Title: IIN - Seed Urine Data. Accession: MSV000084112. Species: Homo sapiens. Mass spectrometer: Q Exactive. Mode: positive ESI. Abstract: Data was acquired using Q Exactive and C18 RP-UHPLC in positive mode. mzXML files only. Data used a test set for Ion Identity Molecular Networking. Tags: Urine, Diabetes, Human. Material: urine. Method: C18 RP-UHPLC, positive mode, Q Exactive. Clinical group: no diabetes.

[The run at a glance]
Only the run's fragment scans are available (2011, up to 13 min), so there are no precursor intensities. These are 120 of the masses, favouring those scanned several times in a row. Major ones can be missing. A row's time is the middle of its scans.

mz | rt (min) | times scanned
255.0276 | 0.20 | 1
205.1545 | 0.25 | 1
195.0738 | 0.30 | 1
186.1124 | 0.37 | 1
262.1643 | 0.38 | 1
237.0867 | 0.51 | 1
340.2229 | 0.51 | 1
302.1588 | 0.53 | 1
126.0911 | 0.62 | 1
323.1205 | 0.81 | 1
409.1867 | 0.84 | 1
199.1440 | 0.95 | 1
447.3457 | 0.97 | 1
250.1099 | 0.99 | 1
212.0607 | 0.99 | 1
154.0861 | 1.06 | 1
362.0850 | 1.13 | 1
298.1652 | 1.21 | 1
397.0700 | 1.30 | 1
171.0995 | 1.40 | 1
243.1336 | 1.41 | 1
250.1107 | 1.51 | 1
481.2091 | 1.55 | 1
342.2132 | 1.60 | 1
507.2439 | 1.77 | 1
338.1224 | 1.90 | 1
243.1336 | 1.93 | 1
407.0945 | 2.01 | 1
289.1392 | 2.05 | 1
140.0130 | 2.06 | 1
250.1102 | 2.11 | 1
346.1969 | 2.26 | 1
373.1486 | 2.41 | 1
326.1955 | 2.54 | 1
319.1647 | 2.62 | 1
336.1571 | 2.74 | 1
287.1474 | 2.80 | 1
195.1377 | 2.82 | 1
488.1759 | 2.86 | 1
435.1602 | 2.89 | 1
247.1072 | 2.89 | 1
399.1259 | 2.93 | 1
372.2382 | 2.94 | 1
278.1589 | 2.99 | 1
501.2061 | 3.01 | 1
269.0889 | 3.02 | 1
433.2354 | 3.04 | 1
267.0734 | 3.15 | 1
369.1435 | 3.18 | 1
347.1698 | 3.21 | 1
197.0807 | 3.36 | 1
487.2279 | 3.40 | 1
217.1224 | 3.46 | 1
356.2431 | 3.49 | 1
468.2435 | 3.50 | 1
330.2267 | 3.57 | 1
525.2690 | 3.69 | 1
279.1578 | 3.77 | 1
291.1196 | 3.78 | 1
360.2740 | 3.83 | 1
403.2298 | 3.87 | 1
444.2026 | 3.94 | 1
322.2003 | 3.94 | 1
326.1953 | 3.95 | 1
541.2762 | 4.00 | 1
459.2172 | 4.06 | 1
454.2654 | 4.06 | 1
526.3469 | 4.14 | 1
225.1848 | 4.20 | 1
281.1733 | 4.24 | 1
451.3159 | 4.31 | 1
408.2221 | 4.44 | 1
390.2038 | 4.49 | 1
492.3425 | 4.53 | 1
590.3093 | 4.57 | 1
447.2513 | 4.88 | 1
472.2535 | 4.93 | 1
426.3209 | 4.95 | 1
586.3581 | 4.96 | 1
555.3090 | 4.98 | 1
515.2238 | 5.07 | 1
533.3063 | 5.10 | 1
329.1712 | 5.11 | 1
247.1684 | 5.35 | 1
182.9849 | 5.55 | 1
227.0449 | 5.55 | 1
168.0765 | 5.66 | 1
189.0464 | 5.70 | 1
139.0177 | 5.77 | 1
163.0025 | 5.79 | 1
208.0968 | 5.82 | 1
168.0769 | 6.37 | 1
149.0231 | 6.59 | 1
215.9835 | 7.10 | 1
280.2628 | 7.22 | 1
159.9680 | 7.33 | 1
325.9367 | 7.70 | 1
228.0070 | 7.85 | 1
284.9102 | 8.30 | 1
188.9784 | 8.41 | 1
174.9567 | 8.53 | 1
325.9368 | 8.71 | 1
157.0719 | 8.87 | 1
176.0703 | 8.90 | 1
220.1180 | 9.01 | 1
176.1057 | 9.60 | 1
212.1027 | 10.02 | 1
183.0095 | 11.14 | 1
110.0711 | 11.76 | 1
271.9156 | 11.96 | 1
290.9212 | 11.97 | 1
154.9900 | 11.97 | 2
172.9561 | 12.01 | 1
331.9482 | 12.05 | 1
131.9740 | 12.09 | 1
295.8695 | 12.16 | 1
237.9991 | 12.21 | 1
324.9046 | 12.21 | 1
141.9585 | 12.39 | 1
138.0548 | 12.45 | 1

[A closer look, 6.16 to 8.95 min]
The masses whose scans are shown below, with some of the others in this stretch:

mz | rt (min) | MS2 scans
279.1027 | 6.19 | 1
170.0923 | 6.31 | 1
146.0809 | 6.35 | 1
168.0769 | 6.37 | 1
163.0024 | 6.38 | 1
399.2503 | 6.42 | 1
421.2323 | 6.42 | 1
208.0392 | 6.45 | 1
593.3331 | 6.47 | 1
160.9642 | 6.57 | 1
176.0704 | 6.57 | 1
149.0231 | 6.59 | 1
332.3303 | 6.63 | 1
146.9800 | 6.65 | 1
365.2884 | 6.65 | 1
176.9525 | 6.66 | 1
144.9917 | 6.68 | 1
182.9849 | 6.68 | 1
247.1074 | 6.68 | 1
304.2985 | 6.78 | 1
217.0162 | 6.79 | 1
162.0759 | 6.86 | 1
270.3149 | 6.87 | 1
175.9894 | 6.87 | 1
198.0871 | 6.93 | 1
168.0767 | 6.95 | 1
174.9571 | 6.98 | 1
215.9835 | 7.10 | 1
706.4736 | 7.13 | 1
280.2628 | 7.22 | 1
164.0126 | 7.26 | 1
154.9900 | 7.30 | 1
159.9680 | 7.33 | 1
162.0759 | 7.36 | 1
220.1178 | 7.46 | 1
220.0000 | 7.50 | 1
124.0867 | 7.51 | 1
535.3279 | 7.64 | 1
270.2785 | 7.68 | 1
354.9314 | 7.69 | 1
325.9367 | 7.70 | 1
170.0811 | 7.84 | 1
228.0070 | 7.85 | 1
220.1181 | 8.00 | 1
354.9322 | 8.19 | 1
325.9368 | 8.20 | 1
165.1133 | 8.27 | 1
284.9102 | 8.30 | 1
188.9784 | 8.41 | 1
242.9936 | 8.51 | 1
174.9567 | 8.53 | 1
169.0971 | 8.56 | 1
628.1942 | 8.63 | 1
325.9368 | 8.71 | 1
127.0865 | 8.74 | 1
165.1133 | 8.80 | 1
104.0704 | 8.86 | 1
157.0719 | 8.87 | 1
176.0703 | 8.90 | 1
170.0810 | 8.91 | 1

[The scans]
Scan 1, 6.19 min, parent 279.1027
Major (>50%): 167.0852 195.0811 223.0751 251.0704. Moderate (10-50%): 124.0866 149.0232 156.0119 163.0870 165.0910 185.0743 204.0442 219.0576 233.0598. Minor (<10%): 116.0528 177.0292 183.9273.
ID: C18H15O3+; most likely C18H14O3 as [M+H]+. No structure assigned. Confidence 0.80.
Ranked candidates: 2-ethoxy-3-phenylnaphthalene-1,4-dione, CCOC1=C(c2ccccc2)C(=O)c2ccccc2C1=O as [M+H]+ 0.49 | 2-ethoxy-6-phenylnaphthalene-1,4-dione, CCOC1=CC(=O)c2cc(-c3ccccc3)ccc2C1=O as [M+H]+ 0.07 | ethyl 2-[3-(2-hydroxyphenyl)prop-2-enoyl]benzoate, CCOC(=O)c1ccccc1C(=O)C=Cc1ccccc1O as [M+H-H2O]+ 0.04 | CCOC1=C(c2ccccc2)C(=O)C(=O)c2ccccc21 as [M+H]+ (in silico) 0.03 | something else 0.37
Peaks: 251.0704 C16H11O3+ (C2H4 lost) | 233.0598 C16H9O2+ (C2H6O lost) | 223.0751 C15H11O2+ (C3H4O lost) | 195.0811 C14H11O+ (C4H4O2 lost) | 167.0852 C13H11+ | 149.0232 C8H5O3+

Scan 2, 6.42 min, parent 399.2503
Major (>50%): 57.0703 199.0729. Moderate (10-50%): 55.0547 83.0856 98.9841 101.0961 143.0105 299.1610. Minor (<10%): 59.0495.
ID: [M+H]+ of C18H39O7P: Tri(butoxyethyl)phosphate, CCCCOCCOP(=O)(OCCOCCCC)OCCOCCCC. Confidence 0.97. Likely class: Organic phosphoric acids and derivatives.
Ranked candidates for C18H39O7P [M+H]+: Tri(butoxyethyl)phosphate, CCCCOCCOP(=O)(OCCOCCCC)OCCOCCCC 0.97 | something else 0.03
Peaks: 299.1610 C12H28O6P+ (*OP(=O)(OCCOCCCC)OCCOCCCC) | 199.0729 C6H16O5P+ | 143.0105 C2H8O5P+ | 101.0961 C6H13O+ (*CCOCCCC) | 98.9841 H4O4P+ | 83.0856 C6H11+ | 59.0495 C3H7O+ | 57.0703 C4H9+ (*CCCC) | 55.0547 C4H7+

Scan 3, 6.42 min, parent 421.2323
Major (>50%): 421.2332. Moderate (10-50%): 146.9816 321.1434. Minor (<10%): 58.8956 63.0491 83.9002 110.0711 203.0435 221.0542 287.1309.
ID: Appears at about the same time as scan 2, and together they fit one molecule, C18H39O7P, as [M+H]+ there and [M+Na]+ here. The ion is then C18H39NaO7P+.
Ranked candidates for C18H39O7P [M+Na]+: Tri(butoxyethyl)phosphate, CCCCOCCOP(=O)(OCCOCCCC)OCCOCCCC 0.17 | something else 0.83
Peaks: 421.2332 C18H39NaO7P+ precursor | 321.1434 C12H27NaO6P+ | 221.0542 C6H15NaO5P+ | 203.0435 C6H13NaO4P+ | 146.9816 C2H5NaO4P+

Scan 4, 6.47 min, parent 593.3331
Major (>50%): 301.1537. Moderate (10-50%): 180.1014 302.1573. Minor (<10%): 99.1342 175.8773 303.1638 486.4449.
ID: C33H45N4O6+; most likely C33H44N4O6 as [M+H]+. No structure assigned. Confidence 0.98. Likely class: Tetrapyrroles and derivatives.
Ranked candidates for C33H44N4O6 [M+H]+: Urobilinogen, CCC1=C(C)C(Cc2[nH]c(Cc3[nH]c(CC4NC(=O)C(C)=C4CC)c(C)c3CCC(=O)O)c(CCC(=O)O)c2C)NC1=O 0.45 | something else 0.55
Peaks: 301.1537 C17H21N2O3+ | 180.1014 C10H14NO2+

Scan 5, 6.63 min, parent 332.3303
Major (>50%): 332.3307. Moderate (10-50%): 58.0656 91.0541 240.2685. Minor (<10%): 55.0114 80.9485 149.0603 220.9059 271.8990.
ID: [M]+ of C23H42N: Benzyl-dimethyl-tetradecylammonium, CCCCCCCCCCCCCC[N+](C)(C)Cc1ccccc1, or an isomer much like it. Confidence 0.95. Likely class: Benzene and substituted derivatives.
Peaks: 332.3307 C23H42N+ precursor | 240.2685 C16H34N+ (C7H8 lost) | 91.0541 C7H7+ | 58.0656 C3H8N+

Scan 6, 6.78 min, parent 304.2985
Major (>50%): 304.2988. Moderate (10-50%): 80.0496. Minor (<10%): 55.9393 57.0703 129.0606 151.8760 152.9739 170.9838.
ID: Ion formula C21H38N+; adduct and structure open. Confidence 0.99. Likely class: Pyridines and derivatives.
Peaks: 304.2988 C21H38N+ precursor | 80.0496 C5H6N+ | 57.0703 C4H9+

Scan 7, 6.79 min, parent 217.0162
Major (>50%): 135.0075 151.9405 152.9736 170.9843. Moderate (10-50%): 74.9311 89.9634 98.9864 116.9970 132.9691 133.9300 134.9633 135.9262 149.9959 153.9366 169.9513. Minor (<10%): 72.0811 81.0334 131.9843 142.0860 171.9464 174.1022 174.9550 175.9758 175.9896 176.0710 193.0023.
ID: Likely inorganic or metal-containing ion. Confidence 0.80.

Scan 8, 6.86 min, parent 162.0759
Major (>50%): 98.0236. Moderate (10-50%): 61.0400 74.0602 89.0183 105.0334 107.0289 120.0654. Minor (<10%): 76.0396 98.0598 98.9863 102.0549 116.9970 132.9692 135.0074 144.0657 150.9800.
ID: C6H12NO4+; most likely C6H11NO4 as [M+H]+. No structure assigned. Confidence 0.97.
Ranked candidates for C6H11NO4 [M+H]+: N-acetyl-threonine, CC(=O)NC(C(=O)O)C(C)O 0.06 | 3-hydroxybutyroyl glycine, CC(O)CC(=O)NCC(=O)O 0.04 | something else 0.90
Peaks: 144.0657 C6H10NO3+ (H2O lost) | 120.0654 C4H10NO3+ (C2H2O lost) | 102.0549 C4H8NO2+ (C2H4O2 lost) | 98.0598 C5H8NO+ (CH2O2 + H2O lost) | 98.0236 C4H4NO2+ | 76.0396 C2H6NO2+ (C4H6O2 lost) | 74.0602 C3H8NO+ (C3H4O3 lost)

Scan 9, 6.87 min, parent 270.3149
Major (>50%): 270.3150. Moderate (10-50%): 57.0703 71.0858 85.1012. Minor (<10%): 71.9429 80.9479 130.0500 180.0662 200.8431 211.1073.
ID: Ion formula C18H40N+; adduct and structure open. Confidence 1.00. Likely class: Organonitrogen compounds.
Peaks: 270.3150 C18H40N+ precursor | 85.1012 C6H13+ | 71.0858 C5H11+ | 57.0703 C4H9+

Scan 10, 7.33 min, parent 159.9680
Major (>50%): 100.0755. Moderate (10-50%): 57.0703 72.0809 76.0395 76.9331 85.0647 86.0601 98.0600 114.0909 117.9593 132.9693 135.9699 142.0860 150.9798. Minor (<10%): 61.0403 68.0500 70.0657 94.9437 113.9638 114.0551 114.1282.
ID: Probably not a sample metabolite as such: chromium adduct ion, CrH4N4O3+. Confidence 0.50.

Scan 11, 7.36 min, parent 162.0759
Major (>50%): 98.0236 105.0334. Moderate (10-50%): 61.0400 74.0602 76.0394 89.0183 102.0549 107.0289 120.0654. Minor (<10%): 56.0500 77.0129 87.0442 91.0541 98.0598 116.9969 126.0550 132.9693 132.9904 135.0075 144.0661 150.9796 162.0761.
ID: C6H12NO4+; most likely C6H11NO4 as [M+H]+. No structure assigned. Confidence 0.97.
Ranked candidates for C6H11NO4 [M+H]+: N-acetyl-threonine, CC(=O)NC(C(=O)O)C(C)O 0.06 | 3-hydroxybutyroyl glycine, CC(O)CC(=O)NCC(=O)O 0.04 | something else 0.90
Peaks: 162.0761 C6H12NO4+ precursor | 144.0661 C6H10NO3+ (H2O lost) | 126.0550 C6H8NO2+ (2 H2O lost) | 120.0654 C4H10NO3+ (C2H2O lost) | 102.0549 C4H8NO2+ (C2H4O2 lost) | 98.0598 C5H8NO+ (CH2O2 + H2O lost) | 98.0236 C4H4NO2+ | 87.0442 C4H7O2+ (C2H5NO2 lost) | 76.0394 C2H6NO2+ (C4H6O2 lost) | 74.0602 C3H8NO+ (C3H4O3 lost) | 56.0500 C3H6N+

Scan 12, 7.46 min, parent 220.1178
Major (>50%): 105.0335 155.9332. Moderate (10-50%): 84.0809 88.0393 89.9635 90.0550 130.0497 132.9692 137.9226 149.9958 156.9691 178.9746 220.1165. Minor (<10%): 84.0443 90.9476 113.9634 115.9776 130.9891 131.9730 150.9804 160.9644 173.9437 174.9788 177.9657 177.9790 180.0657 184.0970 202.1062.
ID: C9H18NO5+; most likely C9H17NO5 as [M+H]+. No structure assigned. Confidence 0.92.
Ranked candidates for C9H17NO5 [M+H]+: pantothenic acid, CC(C)(CO)C(O)C(=O)NCCC(=O)O 0.08 | 2-[(2,4-dihydroxy-3,3-dimethylbutanoyl)amino]propanoic acid, CC(NC(=O)C(O)C(C)(C)CO)C(=O)O 0.05 | something else 0.87
Peaks: 220.1165 C9H18NO5+ precursor | 184.0970 C9H14NO3+ (2 H2O lost) | 130.0497 C5H8NO3+ (C4H10O2 lost) | 105.0335 C7H5O+ | 90.0550 C3H8NO2+ | 88.0393 C3H6NO2+ | 84.0809 C5H10N+ | 84.0443 C4H6NO+

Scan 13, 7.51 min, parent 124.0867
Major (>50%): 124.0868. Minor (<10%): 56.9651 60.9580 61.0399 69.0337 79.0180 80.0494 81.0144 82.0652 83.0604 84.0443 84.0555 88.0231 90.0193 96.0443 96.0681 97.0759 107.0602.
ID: Ion formula C6H10N3+; adduct and structure open. Confidence 1.00. Likely class: Diazines.
Peaks: 124.0868 C6H10N3+ precursor | 107.0602 C6H7N2+ (NH3 lost) | 97.0759 C5H9N2+ (HCN lost) | 84.0555 C3H6N3+ (C3H4 lost) | 83.0604 C4H7N2+ (C2H3N lost) | 82.0652 C5H8N+ (CH2N2 lost) | 80.0494 C5H6N+ (CH4N2 lost)

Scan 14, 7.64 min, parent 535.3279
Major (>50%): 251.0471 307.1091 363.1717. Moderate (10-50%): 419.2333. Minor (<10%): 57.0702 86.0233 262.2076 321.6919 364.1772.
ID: Small ions: 86.0233 C3H4NO2+, 57.0702 C4H9+. No confident formula. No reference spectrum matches.

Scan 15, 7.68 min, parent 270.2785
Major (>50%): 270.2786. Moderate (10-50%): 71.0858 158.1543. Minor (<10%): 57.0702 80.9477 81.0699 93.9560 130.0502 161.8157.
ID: C17H36NO+; most likely C17H35NO as [M+H]+. No structure assigned. Confidence 0.93.
Ranked candidates for C17H35NO [M+H]+: N,N-bis(2-ethylhexyl)formamide, CCCCC(CC)CN(C=O)CC(CC)CCCC 0.28 | N,N-dioctylformamide, CCCCCCCCN(C=O)CCCCCCCC 0.06 | N-octylnonanamide, CCCCCCCCNC(=O)CCCCCCCC 0.04 | something else 0.62
Peaks: 270.2786 C17H36NO+ precursor | 158.1543 C9H20NO+ | 81.0699 C6H9+ | 71.0858 C5H11+ | 57.0702 C4H9+

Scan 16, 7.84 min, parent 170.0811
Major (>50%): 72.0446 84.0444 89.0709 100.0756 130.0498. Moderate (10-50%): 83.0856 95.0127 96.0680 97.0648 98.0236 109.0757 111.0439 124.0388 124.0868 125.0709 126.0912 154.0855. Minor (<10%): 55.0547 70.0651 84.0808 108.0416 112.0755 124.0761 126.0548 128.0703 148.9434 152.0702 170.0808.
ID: Ion formula C8H12NO3+; adduct and structure open. Confidence 1.00.
Peaks: 170.0808 C8H12NO3+ precursor | 152.0702 C8H10NO2+ (H2O lost) | 130.0498 C5H8NO3+ (C3H4 lost) | 128.0703 C6H10NO2+ (C2H2O lost) | 126.0912 C7H12NO+ (CO2 lost) | 126.0548 C6H8NO2+ (C2H4O lost) | 124.0761 C7H10NO+ (CH2O2 lost) | 124.0388 C6H6NO2+ (C2H6O lost) | 112.0755 C6H10NO+ (C2H2O2 lost) | 111.0439 C6H7O2+ (C2H5NO lost) | 100.0756 C5H10NO+ (C3H2O2 lost) | 98.0236 C4H4NO2+ (C4H8O lost) | 97.0648 C6H9O+ (C2H3NO2 lost) | 95.0127 C5H3O2+ (C3H9NO lost) | 84.0808 C5H10N+ (C3H2O3 lost) | 84.0444 C4H6NO+ (C4H6O2 lost) | 83.0856 C6H11+ (C2HNO3 lost) | 72.0446 C3H6NO+ (C5H6O2 lost) | 70.0651 C4H8N+ | 55.0547 C4H7+

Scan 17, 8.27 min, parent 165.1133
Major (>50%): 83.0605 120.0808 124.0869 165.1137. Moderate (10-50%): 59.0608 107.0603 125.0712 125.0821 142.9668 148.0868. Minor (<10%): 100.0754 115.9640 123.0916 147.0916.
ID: Ion formula C8H13N4+; adduct and structure open. Confidence 0.94.
Peaks: 165.1137 C8H13N4+ precursor | 148.0868 C8H10N3+ (NH3 lost) | 125.0821 C5H9N4+ (C3H4 lost) | 124.0869 C6H10N3+ (C2H3N lost) | 123.0916 C7H11N2+ (CH2N2 lost) | 107.0603 C6H7N2+ (C2H6N2 lost) | 83.0605 C4H7N2+ (C4H6N2 lost) | 59.0608 C2H7N2+

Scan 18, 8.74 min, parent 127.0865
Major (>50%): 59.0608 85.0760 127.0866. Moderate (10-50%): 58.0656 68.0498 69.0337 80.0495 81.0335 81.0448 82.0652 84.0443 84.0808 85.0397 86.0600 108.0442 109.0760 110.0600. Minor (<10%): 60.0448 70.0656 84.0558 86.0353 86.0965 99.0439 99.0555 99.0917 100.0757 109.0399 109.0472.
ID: Ion formula C6H11N2O+; adduct and structure open. Confidence 0.99.
Peaks: 127.0866 C6H11N2O+ precursor | 110.0600 C6H8NO+ (NH3 lost) | 109.0760 C6H9N2+ (H2O lost) | 100.0757 C5H10NO+ (HCN lost) | 99.0917 C5H11N2+ (CO lost) | 99.0555 C4H7N2O+ (C2H4 lost) | 86.0600 C4H8NO+ (C2H3N lost) | 85.0760 C4H9N2+ (C2H2O lost) | 85.0397 C3H5N2O+ (C3H6 lost) | 84.0808 C5H10N+ (HNCO lost) | 84.0443 C4H6NO+ (C2H5N lost) | 82.0652 C5H8N+ (CH3NO lost) | 81.0448 C4H5N2+ (C2H6O lost) | 81.0335 C5H5O+ (CH6N2 lost) | 80.0495 C5H6N+ (CH5NO lost) | 70.0656 C4H8N+ (C2H3NO lost) | 69.0337 C4H5O+ (C2H6N2 lost) | 68.0498 C4H6N+ (C2H5NO lost) | 60.0448 C2H6NO+ (C4H5N lost) | 59.0608 C2H7N2+ (C4H4O lost) | 58.0656 C3H8N+ (C3H3NO lost)

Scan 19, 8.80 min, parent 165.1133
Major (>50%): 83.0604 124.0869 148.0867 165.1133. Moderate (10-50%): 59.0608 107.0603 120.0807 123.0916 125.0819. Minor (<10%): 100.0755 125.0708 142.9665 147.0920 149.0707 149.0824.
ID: Ion formula C8H13N4+; adduct and structure open. Confidence 1.00.
Peaks: 165.1133 C8H13N4+ precursor | 149.0824 C7H9N4+ (CH4 lost) | 148.0867 C8H10N3+ (NH3 lost) | 125.0819 C5H9N4+ (C3H4 lost) | 124.0869 C6H10N3+ (C2H3N lost) | 123.0916 C7H11N2+ (CH2N2 lost) | 107.0603 C6H7N2+ (C2H6N2 lost) | 83.0604 C4H7N2+ (C4H6N2 lost) | 59.0608 C2H7N2+

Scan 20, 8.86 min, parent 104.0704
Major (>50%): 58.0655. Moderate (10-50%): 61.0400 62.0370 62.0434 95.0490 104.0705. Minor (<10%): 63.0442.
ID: C4H10NO2+; most likely C4H9NO2 as [M+H]+. No structure assigned. Confidence 0.99. Likely class: Carboxylic acids and derivatives.
Ranked candidates for C4H9NO2 [M+H]+: 2-aminobutyric acid, CCC(N)C(=O)O 0.43 | Dimethylglycine, CN(C)CC(=O)O 0.08 | something else 0.49
Peaks: 104.0705 C4H10NO2+ precursor | 58.0655 C3H8N+ (CH2O2 lost)

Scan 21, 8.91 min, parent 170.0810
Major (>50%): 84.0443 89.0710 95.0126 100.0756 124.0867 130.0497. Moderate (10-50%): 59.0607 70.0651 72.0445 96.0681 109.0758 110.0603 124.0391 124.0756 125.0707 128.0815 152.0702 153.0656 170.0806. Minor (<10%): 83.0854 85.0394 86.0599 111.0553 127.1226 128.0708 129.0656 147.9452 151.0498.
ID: Ion formula C8H12NO3+; adduct and structure open. Confidence 1.00.
Peaks: 170.0806 C8H12NO3+ precursor | 152.0702 C8H10NO2+ (H2O lost) | 130.0497 C5H8NO3+ (C3H4 lost) | 128.0708 C6H10NO2+ (C2H2O lost) | 124.0756 C7H10NO+ (CH2O2 lost) | 124.0391 C6H6NO2+ (C2H6O lost) | 110.0603 C6H8NO+ (C2H4O2 lost) | 100.0756 C5H10NO+ (C3H2O2 lost) | 95.0126 C5H3O2+ (C3H9NO lost) | 86.0599 C4H8NO+ (C4H4O2 lost) | 84.0443 C4H6NO+ (C4H6O2 lost) | 83.0854 C6H11+ (C2HNO3 lost) | 72.0445 C3H6NO+ (C5H6O2 lost) | 70.0651 C4H8N+

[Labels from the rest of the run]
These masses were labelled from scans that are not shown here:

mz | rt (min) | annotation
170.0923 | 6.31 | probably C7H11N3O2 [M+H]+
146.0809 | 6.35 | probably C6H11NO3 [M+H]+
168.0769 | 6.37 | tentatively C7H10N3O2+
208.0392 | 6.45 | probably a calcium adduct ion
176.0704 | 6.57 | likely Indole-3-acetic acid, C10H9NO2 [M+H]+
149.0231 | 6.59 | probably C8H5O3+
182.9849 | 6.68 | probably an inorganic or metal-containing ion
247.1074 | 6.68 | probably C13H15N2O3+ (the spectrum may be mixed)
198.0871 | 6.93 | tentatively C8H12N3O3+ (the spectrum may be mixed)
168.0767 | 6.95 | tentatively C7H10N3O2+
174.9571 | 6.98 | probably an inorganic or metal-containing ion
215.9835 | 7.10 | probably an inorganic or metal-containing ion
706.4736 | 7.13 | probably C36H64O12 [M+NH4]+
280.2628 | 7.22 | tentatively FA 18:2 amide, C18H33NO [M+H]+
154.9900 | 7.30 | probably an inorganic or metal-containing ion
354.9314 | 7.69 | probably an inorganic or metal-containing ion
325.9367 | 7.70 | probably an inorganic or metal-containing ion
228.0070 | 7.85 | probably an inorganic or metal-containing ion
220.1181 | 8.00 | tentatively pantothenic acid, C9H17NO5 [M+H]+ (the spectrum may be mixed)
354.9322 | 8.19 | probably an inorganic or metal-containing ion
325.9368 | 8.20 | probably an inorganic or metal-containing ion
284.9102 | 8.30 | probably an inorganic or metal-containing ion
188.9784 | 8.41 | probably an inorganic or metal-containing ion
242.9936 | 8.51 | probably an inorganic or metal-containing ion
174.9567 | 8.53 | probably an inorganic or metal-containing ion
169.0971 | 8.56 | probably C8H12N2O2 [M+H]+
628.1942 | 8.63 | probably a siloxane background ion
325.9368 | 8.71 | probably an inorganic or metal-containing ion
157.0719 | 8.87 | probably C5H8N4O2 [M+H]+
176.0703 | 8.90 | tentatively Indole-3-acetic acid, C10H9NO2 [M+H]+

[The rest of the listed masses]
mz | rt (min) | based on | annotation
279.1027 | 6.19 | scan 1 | probably C18H14O3 [M+H]+
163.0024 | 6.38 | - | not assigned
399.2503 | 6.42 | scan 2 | Tri(butoxyethyl)phosphate, C18H39O7P [M+H]+, usually a lab contaminant
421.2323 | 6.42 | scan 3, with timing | probably [M+Na]+ of the molecule that gives 399.2503 (Tri(butoxyethyl)phosphate), usually a lab contaminant
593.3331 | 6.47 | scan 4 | probably C33H44N4O6 [M+H]+
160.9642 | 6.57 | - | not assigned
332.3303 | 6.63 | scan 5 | Benzyl-dimethyl-tetradecylammonium or an isomer, C23H42N [M]+, usually a lab contaminant
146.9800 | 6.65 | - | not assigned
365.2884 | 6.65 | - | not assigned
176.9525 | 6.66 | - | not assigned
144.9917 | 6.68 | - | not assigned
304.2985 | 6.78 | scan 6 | C21H38N+
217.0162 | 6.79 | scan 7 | probably an inorganic or metal-containing ion
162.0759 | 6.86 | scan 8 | probably C6H11NO4 [M+H]+
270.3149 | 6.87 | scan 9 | C18H40N+
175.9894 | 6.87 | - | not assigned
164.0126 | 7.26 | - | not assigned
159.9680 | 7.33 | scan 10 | probably a chromium adduct ion
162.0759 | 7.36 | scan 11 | probably C6H11NO4 [M+H]+
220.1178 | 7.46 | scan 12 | probably C9H17NO5 [M+H]+
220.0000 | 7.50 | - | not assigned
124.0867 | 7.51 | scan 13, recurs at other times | C6H10N3+ (perhaps background, or a peak's tail)
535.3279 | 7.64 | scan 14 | not assigned
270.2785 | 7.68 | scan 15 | probably C17H35NO [M+H]+
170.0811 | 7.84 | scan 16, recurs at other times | C8H12NO3+ (perhaps background, or a peak's tail)
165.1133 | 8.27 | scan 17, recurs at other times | C8H13N4+ (perhaps background, or a peak's tail)
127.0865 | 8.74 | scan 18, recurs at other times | C6H11N2O+ (perhaps background, or a peak's tail)
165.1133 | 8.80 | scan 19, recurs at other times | C8H13N4+ (perhaps background, or a peak's tail)
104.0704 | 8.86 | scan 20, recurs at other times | probably C4H9NO2 [M+H]+ (perhaps background, or a peak's tail)
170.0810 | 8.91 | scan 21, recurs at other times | C8H12NO3+ (perhaps background, or a peak's tail)

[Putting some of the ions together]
- At 6.42 min, 2 masses probably come from one molecule, Tri(butoxyethyl)phosphate (C18H39O7P), usually a lab contaminant: 399.2503 [M+H]+ and 421.2323 [M+Na]+.